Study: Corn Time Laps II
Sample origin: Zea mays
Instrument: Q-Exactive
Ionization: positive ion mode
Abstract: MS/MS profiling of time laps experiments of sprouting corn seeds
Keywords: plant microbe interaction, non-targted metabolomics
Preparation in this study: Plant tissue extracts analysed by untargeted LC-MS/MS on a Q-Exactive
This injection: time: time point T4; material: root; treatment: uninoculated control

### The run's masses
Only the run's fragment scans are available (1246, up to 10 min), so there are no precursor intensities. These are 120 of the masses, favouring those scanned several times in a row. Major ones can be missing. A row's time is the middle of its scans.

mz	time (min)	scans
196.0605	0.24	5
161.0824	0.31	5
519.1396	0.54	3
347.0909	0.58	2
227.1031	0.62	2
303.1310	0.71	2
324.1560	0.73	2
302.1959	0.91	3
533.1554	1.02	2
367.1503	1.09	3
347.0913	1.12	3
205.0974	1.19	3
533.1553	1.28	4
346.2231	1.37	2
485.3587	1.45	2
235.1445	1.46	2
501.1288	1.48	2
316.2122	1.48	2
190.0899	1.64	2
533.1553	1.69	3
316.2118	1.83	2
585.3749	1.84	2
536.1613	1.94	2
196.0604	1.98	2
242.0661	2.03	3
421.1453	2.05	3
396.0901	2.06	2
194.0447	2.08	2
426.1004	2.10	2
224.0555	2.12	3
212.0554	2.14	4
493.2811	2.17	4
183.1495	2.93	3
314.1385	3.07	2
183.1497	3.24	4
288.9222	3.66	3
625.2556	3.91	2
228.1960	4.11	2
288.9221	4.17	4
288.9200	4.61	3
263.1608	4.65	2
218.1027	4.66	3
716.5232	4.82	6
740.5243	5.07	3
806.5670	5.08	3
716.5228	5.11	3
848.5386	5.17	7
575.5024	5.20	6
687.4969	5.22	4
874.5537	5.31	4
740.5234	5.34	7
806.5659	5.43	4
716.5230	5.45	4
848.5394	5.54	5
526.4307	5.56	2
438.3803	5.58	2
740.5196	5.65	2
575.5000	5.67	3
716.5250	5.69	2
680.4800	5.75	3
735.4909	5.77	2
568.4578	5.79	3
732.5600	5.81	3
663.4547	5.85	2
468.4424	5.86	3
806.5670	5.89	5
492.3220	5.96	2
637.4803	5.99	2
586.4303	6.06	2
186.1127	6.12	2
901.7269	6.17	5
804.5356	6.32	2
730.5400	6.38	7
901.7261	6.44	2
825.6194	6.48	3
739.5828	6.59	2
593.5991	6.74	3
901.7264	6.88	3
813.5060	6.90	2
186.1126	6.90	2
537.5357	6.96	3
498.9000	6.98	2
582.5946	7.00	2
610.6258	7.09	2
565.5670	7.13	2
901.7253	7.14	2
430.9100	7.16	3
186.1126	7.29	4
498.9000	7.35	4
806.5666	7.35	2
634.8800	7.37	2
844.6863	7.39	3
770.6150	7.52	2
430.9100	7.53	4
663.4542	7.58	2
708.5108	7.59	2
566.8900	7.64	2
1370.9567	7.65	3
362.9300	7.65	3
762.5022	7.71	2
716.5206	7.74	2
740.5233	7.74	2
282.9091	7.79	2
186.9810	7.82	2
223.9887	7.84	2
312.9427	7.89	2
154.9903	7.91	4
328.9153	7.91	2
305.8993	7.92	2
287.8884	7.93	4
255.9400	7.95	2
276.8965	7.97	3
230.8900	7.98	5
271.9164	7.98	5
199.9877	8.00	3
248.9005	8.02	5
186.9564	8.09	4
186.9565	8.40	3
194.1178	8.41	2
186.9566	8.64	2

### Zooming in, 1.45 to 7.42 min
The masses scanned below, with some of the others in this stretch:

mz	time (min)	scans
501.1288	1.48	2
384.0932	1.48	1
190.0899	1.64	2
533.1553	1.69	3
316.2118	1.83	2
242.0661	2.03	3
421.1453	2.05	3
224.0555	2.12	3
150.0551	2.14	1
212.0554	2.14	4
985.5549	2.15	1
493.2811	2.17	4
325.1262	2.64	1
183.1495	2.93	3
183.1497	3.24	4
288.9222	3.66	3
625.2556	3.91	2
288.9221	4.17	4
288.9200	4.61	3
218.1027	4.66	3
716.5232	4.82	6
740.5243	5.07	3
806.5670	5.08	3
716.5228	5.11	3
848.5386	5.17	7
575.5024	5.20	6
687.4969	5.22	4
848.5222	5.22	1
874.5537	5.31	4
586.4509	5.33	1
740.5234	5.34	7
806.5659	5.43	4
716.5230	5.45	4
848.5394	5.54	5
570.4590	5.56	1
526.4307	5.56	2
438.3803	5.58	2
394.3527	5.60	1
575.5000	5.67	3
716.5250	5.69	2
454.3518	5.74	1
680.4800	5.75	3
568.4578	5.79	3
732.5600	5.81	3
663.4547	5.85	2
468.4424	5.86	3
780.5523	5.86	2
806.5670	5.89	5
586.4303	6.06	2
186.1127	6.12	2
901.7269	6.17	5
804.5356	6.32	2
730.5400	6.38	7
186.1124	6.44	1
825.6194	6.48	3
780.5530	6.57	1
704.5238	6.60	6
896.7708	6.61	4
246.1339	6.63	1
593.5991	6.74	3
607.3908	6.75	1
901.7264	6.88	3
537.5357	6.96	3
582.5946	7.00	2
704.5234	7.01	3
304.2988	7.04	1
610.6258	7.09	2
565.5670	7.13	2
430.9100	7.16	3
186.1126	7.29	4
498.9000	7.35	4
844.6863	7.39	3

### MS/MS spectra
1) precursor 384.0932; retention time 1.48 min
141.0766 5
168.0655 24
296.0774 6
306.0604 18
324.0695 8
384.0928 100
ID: By mass alone: 168.0655 C8H10NO3+, 141.0766 C5H9N4O+.

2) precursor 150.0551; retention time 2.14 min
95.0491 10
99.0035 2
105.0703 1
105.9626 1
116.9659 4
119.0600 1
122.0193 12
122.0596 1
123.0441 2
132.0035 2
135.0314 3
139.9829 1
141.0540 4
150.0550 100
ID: Tentative composition C8H8NO2+.

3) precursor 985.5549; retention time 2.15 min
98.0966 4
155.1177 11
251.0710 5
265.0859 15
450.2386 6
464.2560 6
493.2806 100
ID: Tentative composition C56H73N8O8+. Confidence 0.62.
Peak formulas, by exact mass:
  251.0710 = C16H11O3+
  155.1177 = C8H15N2O+
  98.0966 = C6H12N+

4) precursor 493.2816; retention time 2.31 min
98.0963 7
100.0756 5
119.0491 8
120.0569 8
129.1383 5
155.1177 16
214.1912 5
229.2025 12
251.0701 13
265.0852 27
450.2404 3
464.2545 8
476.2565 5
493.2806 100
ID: Tentatively O=C1C2c3cc(ccc3OC2c2ccc(O)cc2)C2CC(O)=NCCCN1CCCCNCCCN2 or a related isomer (C28H36N4O4, [M+H]+). Confidence 0.52. Likely class: 2-arylbenzofuran flavonoids.
Peak formulas, by exact mass:
  493.2806 = C28H37N4O4+ (precursor)
  476.2565 = C28H34N3O4+ (loss of NH3)
  464.2545 = C27H34N3O4+ (loss of CH3N)
  450.2404 = C26H32N3O4+ (loss of C2H5N)
  265.0852 = C17H13O3+
  251.0701 = C16H11O3+
  229.2025 = C11H25N4O+
  214.1912 = C11H24N3O+
  155.1177 = C8H15N2O+
  129.1383 = C7H17N2+
  120.0569 = C8H8O+•
  119.0491 = C8H7O+
  100.0756 = C5H10NO+
  98.0963 = C6H12N+
Candidates for C28H36N4O4 [M+H]+, with the chance of each:
  O=C1C2c3cc(ccc3OC2c2ccc(O)cc2)C2CC(O)=NCCCN1CCCCNCCCN2 35%
  O=C1CC2NCCCNCCCCN(CCCN1)C(=O)C=Cc1ccc(O)c(c1)Oc1ccc2cc1 12%
  O=C1CC2NCCCNCCCCN(CCCN1)C(=O)C1c3c(cccc32)OC1c1ccc(O)cc1 11%
  O=C1CC2NCCCCNCCCN(CCCN1)C(=O)C1c3cc2ccc3OC1c1ccc(O)cc1 6%
  something else 36%

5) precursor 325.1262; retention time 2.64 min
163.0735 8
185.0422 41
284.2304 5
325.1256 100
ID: Tentative composition C14H22NaO7+. Confidence 0.89.
Peak formulas, by exact mass:
  325.1256 = C14H22NaO7+ (precursor)
  185.0422 = C6H10NaO5+
  163.0735 = C8H12NaO2+

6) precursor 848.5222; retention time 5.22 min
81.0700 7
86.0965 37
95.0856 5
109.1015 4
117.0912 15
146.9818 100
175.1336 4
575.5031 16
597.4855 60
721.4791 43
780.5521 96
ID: By mass alone: 117.0912 C6H13O2+, 86.0965 C5H12N+, 81.0700 C6H9+.

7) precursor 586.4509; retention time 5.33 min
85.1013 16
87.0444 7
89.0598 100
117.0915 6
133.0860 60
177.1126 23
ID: Tentatively CCCCCCCCCCCOCCOCCOCCOCCOCCOCCOCCOCCOCCO or a related isomer (C29H60O10, [M+NH4]+). Confidence 0.70. Likely class: Organooxygen compounds.
Peak formulas, by exact mass:
  177.1126 = C8H17O4+
  133.0860 = C6H13O3+
  117.0915 = C6H13O2+
  89.0598 = C4H9O2+
  87.0444 = C4H7O2+
  85.1013 = C6H13+

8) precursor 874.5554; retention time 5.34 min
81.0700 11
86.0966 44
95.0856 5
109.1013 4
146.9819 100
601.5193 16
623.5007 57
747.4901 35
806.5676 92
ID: By mass alone: 95.0856 C7H11+, 86.0966 C5H12N+, 81.0700 C6H9+.

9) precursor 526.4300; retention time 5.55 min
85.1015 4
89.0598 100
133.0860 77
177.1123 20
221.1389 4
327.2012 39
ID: Likely formula C27H56O8 ([M+NH4]+, ion C27H60NO8+). Confidence 0.99. Likely class: Organooxygen compounds.
Peak formulas, by exact mass:
  327.2012 = C14H31O8+
  85.1015 = C6H13+
Candidates for C27H56O8 [M+NH4]+, with the chance of each:
  CCCCCCCCCCCCCOCCOCCOCCOCCOCCOCCOCCO 19%
  CCCCCCCCCCCC(C)OCCOCCOCCOCCOCCOCCOCCO (in silico) 10%
  something else 71%

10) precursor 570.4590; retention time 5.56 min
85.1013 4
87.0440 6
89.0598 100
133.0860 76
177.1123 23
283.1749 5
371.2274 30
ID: Likely formula C29H60O9 ([M+NH4]+, ion C29H64NO9+). Confidence 0.96. Likely class: Organooxygen compounds.
Peak formulas, by exact mass:
  371.2274 = C16H35O9+
  283.1749 = C12H27O7+
  177.1123 = C8H17O4+
  133.0860 = C6H13O3+
  89.0598 = C4H9O2+
  87.0440 = C4H7O2+
  85.1013 = C6H13+
Candidates for C29H60O9 [M+NH4]+, with the chance of each:
  CCCCCCCCCCCC(C)OCCOCCOCCOCCOCCOCCOCCOCCO 26%
  CCCCCCCCCCCCCOCCOCCOCCOCCOCCOCCOCCOCCO 14%
  CCCCCCCCCCC(CC)OCCOCCOCCOCCOCCOCCOCCOCCO (in silico) 4%
  CCCCCCC(CCCCCC)OCCOCCOCCOCCOCCOCCOCCOCCO (in silico) 3%
  something else 53%

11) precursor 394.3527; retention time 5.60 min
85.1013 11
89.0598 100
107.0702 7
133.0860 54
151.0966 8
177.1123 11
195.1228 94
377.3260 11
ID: Likely formula C21H44O5 ([M+NH4]+, ion C21H48NO5+). Confidence 0.98. Likely class: Organooxygen compounds.
Peak formulas, by exact mass:
  377.3260 = C21H45O5+ (loss of NH3)
  195.1228 = C8H19O5+
  151.0966 = C6H15O4+
  107.0702 = C4H11O3+
  85.1013 = C6H13+
Candidates for C21H44O5 [M+NH4]+, with the chance of each:
  2-[2-[2-(2-tridecoxyethoxy)ethoxy]ethoxy]ethanol, CCCCCCCCCCCCCOCCOCCOCCOCCO 13%
  2-[2-[2-(2-tridecan-7-yloxyethoxy)ethoxy]ethoxy]ethanol, CCCCCCC(CCCCCC)OCCOCCOCCOCCO 6%
  CCCCCCCCCCCC(C)OCCOCCOCCOCCO (in silico) 4%
  something else 77%

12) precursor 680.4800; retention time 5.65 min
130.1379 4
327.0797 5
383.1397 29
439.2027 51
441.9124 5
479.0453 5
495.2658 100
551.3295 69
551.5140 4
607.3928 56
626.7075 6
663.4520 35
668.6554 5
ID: Tris(2,4-di-tert-butylphenyl)phosphate, CC(C)(C)c1ccc(OP(=O)(Oc2ccc(C(C)(C)C)cc2C(C)(C)C)Oc2ccc(C(C)(C)C)cc2C(C)(C)C)c(C(C)(C)C)c1 or a close isomer (C42H63O4P, [M+NH4]+). Confidence 0.91. Likely class: Organic phosphoric acids and derivatives.
Peak formulas, by exact mass:
  663.4520 = C42H64O4P+ (loss of NH3)
  607.3928 = C38H56O4P+ (loss of C4H11N)
  551.3295 = C34H48O4P+
  495.2658 = C30H40O4P+
  439.2027 = C26H32O4P+
  383.1397 = C22H24O4P+
Candidates for C42H63O4P [M+NH4]+, with the chance of each:
  Tris(2,4-di-tert-butylphenyl)phosphate, CC(C)(C)c1ccc(OP(=O)(Oc2ccc(C(C)(C)C)cc2C(C)(C)C)Oc2ccc(C(C)(C)C)cc2C(C)(C)C)c(C(C)(C)C)c1 43%
  something else 57%

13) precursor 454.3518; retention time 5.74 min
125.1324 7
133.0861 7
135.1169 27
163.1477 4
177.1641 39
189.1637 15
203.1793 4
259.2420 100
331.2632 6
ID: Likely formula C26H44O5 ([M+NH4]+, ion C26H48NO5+). Confidence 0.96. Likely class: Prenol lipids.
Peak formulas, by exact mass:
  259.2420 = C19H31+
  203.1793 = C15H23+
  189.1637 = C14H21+
  177.1641 = C13H21+
  163.1477 = C12H19+
  135.1169 = C10H15+
  125.1324 = C9H17+
Candidates for C26H44O5 [M+NH4]+, with the chance of each:
  CC(C)C1=CC2CCC3C(C)(C(=O)OCCOCCOCCO)CCCC3(C)C2CC1 (in silico) 12%
  something else 88%

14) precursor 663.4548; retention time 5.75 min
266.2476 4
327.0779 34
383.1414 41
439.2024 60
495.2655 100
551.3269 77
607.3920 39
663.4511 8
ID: Neutral formula C42H63O4P ([M+H]+); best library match Tris(2,4-di-tert-butylphenyl)phosphate, SMILES c1(OP(=O)(Oc2ccc(C(C)(C)C)cc2C(C)(C)C)Oc2ccc(C(C)(C)C)cc2C(C)(C)C)ccc(C(C)(C)C)cc1C(C)(C)C.
Peak formulas, by exact mass:
  663.4511 = C42H64O4P+ (precursor)
  607.3920 = C38H56O4P+ (loss of C4H8)
  551.3269 = C34H48O4P+
  495.2655 = C30H40O4P+
  439.2024 = C26H32O4P+
  383.1414 = C22H24O4P+

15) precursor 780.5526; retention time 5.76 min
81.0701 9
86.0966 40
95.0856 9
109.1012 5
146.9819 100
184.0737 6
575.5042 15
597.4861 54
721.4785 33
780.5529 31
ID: Likely formula C42H80NO8P ([M+Na]+, ion C42H80NNaO8P+). Confidence 0.99.
Peak formulas, by exact mass:
  780.5529 = C42H80NNaO8P+ (precursor)
  721.4785 = C39H71NaO8P+ (loss of C3H9N)
  575.5042 = C37H67O4+
  146.9819 = C2H5NaO4P+
  109.1012 = C8H13+
  95.0856 = C7H11+
  86.0966 = C5H12N+
  81.0701 = C6H9+

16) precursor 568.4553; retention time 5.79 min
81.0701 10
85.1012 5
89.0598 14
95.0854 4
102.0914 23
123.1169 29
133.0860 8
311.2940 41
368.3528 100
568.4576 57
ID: Likely formula C33H61NO6 ([M+H]+, ion C33H62NO6+). Confidence 0.97. Likely class: Fatty Acyls.
Peak formulas, by exact mass:
  568.4576 = C33H62NO6+ (precursor)
  368.3528 = C23H46NO2+
  311.2940 = C20H39O2+
  123.1169 = C9H15+
  102.0914 = C5H12NO+
  95.0854 = C7H11+
  85.1012 = C6H13+
  81.0701 = C6H9+
Candidates for C33H61NO6 [M+H]+, with the chance of each:
  CCCCCCCCCCCCCCCCCC(=O)OCCN1C(C)(C)CC(OC(=O)CCC(=O)O)CC1(C)C (in silico) 22%
  something else 78%

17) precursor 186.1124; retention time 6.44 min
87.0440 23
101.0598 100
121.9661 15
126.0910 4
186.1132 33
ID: Ion formula C9H16NO3+; adduct and structure open. Confidence 0.99.
Peak formulas, by exact mass:
  186.1132 = C9H16NO3+ (precursor)
  126.0910 = C7H12NO+ (loss of C2H4O2)
  101.0598 = C5H9O2+ (loss of C4H7NO)
  87.0440 = C4H7O2+ (loss of C5H9NO)

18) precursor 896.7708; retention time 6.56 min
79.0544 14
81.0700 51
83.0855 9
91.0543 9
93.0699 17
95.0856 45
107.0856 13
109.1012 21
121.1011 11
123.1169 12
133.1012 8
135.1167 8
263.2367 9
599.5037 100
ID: Level 3: TG 54:6 | C57H98O6 | [M+NH4]+.
Peak formulas, by exact mass:
  599.5037 = C39H67O4+
  263.2367 = C18H31O+
  135.1167 = C10H15+
  133.1012 = C10H13+
  123.1169 = C9H15+
  121.1011 = C9H13+
  109.1012 = C8H13+
  107.0856 = C8H11+
  95.0856 = C7H11+
  93.0699 = C7H9+
  91.0543 = C7H7+
  83.0855 = C6H11+
  81.0700 = C6H9+
  79.0544 = C6H7+

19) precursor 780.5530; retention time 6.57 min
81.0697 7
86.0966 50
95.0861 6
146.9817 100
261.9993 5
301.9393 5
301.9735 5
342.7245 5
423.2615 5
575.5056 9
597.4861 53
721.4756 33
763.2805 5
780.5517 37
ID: Likely formula C42H80NO8P ([M+Na]+, ion C42H80NNaO8P+). Confidence 0.97. Likely class: Glycerophospholipids.
Peak formulas, by exact mass:
  780.5517 = C42H80NNaO8P+ (precursor)
  721.4756 = C39H71NaO8P+ (loss of C3H9N)
  575.5056 = C37H67O4+
  146.9817 = C2H5NaO4P+
  95.0861 = C7H11+
  86.0966 = C5H12N+
  81.0697 = C6H9+

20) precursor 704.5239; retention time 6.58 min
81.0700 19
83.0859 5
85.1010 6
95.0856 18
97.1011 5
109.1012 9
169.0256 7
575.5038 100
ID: Ion formula C38H75NO8P+; adduct and structure open. Confidence 1.00. Likely class: Glycerophospholipids.
Peak formulas, by exact mass:
  575.5038 = C37H67O4+
  169.0256 = C4H10O5P+
  109.1012 = C8H13+
  97.1011 = C7H13+
  95.0856 = C7H11+
  85.1010 = C6H13+
  83.0859 = C6H11+
  81.0700 = C6H9+

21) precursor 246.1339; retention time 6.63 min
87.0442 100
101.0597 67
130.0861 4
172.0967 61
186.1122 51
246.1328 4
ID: Likely formula C11H19NO5 ([M+H]+, ion C11H20NO5+). Confidence 0.90. Likely class: Carboxylic acids and derivatives.
Peak formulas, by exact mass:
  246.1328 = C11H20NO5+ (precursor)
  186.1122 = C9H16NO3+ (loss of C2H4O2)
  172.0967 = C8H14NO3+ (loss of C3H6O2)
  130.0861 = C6H12NO2+
  101.0597 = C5H9O2+
  87.0442 = C4H7O2+
Candidates for C11H19NO5 [M+H]+, with the chance of each:
  CCC(=O)OCCN(CCOC(C)=O)C(C)=O (in silico) 14%
  CCC(=O)N(CCOC(C)=O)CCOC(C)=O (in silico) 5%
  something else 81%

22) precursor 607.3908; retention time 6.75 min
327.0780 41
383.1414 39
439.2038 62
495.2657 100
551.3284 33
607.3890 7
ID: Likely formula C38H55O4P ([M+H]+, ion C38H56O4P+). Confidence 0.97. Likely class: Organic phosphoric acids and derivatives.
Peak formulas, by exact mass:
  607.3890 = C38H56O4P+ (precursor)
  551.3284 = C34H48O4P+ (loss of C4H8)
  495.2657 = C30H40O4P+
  439.2038 = C26H32O4P+
  383.1414 = C22H24O4P+
  327.0780 = C18H16O4P+
Candidates for C38H55O4P [M+H]+, with the chance of each:
  CC(C)(C)c1ccc(OP(=O)(Oc2ccc(C(C)(C)C)cc2C(C)(C)C)Oc2ccc(C(C)(C)C)cc2C(C)(C)C)cc1 (in silico) 15%
  (2-tert-butylphenyl) bis(2,4-ditert-butylphenyl) phosphate, CC(C)(C)c1ccc(OP(=O)(Oc2ccccc2C(C)(C)C)Oc2ccc(C(C)(C)C)cc2C(C)(C)C)c(C(C)(C)C)c1 14%
  something else 71%

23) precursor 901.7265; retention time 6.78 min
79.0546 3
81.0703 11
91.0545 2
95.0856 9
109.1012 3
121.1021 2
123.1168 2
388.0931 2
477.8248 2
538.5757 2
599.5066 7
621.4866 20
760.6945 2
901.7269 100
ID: Tentative composition C57H98NaO6+.
Peak formulas, by exact mass:
  901.7269 = C57H98NaO6+ (precursor)
  123.1168 = C9H15+
  121.1021 = C9H13+
  109.1012 = C8H13+
  95.0856 = C7H11+
  91.0545 = C7H7+
  81.0703 = C6H9+
  79.0546 = C6H7+

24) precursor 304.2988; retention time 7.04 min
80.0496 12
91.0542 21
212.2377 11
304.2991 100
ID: Tentative composition C21H38N+. Confidence 0.75. Likely class: Benzene and substituted derivatives.
Peak formulas, by exact mass:
  304.2991 = C21H38N+ (precursor)
  212.2377 = C14H30N+ (loss of C7H8)
  91.0542 = C7H7+
  80.0496 = C5H6N+

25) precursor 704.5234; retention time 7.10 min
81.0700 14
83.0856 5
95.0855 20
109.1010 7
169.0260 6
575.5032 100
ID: Ion formula C38H75NO8P+; adduct and structure open. Confidence 1.00. Likely class: Glycerophospholipids.
Peak formulas, by exact mass:
  575.5032 = C37H67O4+
  169.0260 = C4H10O5P+
  109.1010 = C8H13+
  95.0855 = C7H11+
  83.0856 = C6H11+
  81.0700 = C6H9+

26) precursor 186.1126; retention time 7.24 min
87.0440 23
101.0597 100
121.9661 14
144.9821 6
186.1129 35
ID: Ion formula C9H16NO3+; adduct and structure open. Confidence 0.99.
Peak formulas, by exact mass:
  186.1129 = C9H16NO3+ (precursor)
  101.0597 = C5H9O2+ (loss of C4H7NO)
  87.0440 = C4H7O2+ (loss of C5H9NO)

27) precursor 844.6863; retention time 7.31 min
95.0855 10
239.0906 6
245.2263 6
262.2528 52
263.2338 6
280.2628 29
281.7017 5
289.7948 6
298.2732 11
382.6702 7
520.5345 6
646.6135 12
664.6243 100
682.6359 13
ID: Likely formula C48H93NO10 ([M+H]+, ion C48H94NO10+). Confidence 0.97.
Peak formulas, by exact mass:
  682.6359 = C42H84NO5+
  664.6243 = C42H82NO4+
  646.6135 = C42H80NO3+
  298.2732 = C18H36NO2+
  280.2628 = C18H34NO+
  262.2528 = C18H32N+
  245.2263 = C18H29+
  239.0906 = C12H15O5+
  95.0855 = C7H11+

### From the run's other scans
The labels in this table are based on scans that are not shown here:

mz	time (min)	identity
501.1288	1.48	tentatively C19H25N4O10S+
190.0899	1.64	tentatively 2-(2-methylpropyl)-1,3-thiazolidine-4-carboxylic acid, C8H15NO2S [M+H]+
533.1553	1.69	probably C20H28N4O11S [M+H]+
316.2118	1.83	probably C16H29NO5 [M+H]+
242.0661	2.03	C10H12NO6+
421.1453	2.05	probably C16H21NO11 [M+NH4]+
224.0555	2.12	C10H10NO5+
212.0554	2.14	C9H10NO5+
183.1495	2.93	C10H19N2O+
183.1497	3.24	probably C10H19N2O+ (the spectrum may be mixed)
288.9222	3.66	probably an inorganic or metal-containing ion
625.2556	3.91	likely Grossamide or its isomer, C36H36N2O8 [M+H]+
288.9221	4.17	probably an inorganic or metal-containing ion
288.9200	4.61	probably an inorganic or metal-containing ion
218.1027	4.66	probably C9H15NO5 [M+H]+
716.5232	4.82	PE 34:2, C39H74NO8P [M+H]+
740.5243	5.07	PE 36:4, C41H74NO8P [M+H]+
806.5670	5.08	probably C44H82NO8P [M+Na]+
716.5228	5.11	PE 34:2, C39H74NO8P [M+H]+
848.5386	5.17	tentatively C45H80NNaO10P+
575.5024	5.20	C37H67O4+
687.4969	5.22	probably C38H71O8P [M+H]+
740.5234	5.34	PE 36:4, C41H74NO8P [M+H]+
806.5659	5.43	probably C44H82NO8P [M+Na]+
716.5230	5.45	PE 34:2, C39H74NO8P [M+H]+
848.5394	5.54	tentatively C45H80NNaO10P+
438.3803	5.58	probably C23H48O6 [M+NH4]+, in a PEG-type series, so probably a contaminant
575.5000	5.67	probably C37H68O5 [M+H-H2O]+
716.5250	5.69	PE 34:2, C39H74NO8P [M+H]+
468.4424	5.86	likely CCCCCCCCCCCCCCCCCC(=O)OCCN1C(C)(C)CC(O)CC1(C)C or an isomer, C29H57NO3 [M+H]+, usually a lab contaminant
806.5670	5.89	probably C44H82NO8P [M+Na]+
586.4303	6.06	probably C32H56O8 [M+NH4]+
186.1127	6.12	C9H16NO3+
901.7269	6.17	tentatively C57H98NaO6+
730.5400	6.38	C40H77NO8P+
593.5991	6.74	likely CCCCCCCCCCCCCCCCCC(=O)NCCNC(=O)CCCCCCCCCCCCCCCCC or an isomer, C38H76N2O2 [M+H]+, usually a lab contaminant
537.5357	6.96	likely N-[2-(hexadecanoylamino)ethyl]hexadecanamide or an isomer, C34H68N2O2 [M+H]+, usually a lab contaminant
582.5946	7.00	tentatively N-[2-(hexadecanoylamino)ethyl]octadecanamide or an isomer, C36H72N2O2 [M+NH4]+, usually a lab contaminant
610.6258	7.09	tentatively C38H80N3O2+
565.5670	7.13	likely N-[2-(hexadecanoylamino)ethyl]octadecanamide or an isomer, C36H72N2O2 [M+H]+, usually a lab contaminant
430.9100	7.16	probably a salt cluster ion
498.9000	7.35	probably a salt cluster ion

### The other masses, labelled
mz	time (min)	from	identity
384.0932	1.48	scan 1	not assigned
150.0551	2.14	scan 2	tentatively C8H8NO2+
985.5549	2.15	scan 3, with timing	probably [2M+H]+ of the molecule that gives 493.2811 (C28H36N4O4)
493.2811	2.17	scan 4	tentatively O=C1C2c3cc(ccc3OC2c2ccc(O)cc2)C2CC(O)=NCCCN1CCCCNCCCN2 or an isomer, C28H36N4O4 [M+H]+
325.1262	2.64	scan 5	tentatively C14H22NaO7+
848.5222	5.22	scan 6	not assigned
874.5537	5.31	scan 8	not assigned
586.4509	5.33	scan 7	tentatively CCCCCCCCCCCOCCOCCOCCOCCOCCOCCOCCOCCOCCO or an isomer, C29H60O10 [M+NH4]+, usually a lab contaminant
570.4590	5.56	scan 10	probably C29H60O9 [M+NH4]+
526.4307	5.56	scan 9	probably C27H56O8 [M+NH4]+, in a PEG-type series, so probably a contaminant
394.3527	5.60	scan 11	probably C21H44O5 [M+NH4]+, in a PEG-type series, so probably a contaminant
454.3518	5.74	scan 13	probably C26H44O5 [M+NH4]+
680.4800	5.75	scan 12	Tris(2,4-di-tert-butylphenyl)phosphate or an isomer, C42H63O4P [M+NH4]+, usually a lab contaminant
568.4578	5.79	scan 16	probably C33H61NO6 [M+H]+
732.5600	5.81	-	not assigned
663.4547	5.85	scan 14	putatively Tris(2,4-di-tert-butylphenyl)phosphate, C42H63O4P [M+H]+, usually a lab contaminant
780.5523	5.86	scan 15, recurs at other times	probably C42H80NO8P [M+Na]+ (perhaps background, or a peak's tail)
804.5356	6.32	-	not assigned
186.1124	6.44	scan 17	C9H16NO3+
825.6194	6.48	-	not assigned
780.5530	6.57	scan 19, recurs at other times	probably C42H80NO8P [M+Na]+ (perhaps background, or a peak's tail)
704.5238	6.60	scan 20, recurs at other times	C38H75NO8P+ (perhaps background, or a peak's tail)
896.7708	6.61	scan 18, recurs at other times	TG 54:6, C57H98O6 [M+NH4]+ (perhaps background, or a peak's tail)
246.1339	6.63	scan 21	probably C11H19NO5 [M+H]+
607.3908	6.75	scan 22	probably C38H55O4P [M+H]+
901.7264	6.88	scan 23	tentatively C57H98NaO6+
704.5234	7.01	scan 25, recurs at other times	C38H75NO8P+ (perhaps background, or a peak's tail)
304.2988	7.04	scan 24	tentatively C21H38N+
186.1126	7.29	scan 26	C9H16NO3+
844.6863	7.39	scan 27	probably C48H93NO10 [M+H]+

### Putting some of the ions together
- At 2.17 min, 2 masses probably come from one molecule, tentatively O=C1C2c3cc(ccc3OC2c2ccc(O)cc2)C2CC(O)=NCCCN1CCCCNCCCN2 or an isomer (C28H36N4O4): 493.2811 [M+H]+ and 985.5549 [2M+H]+.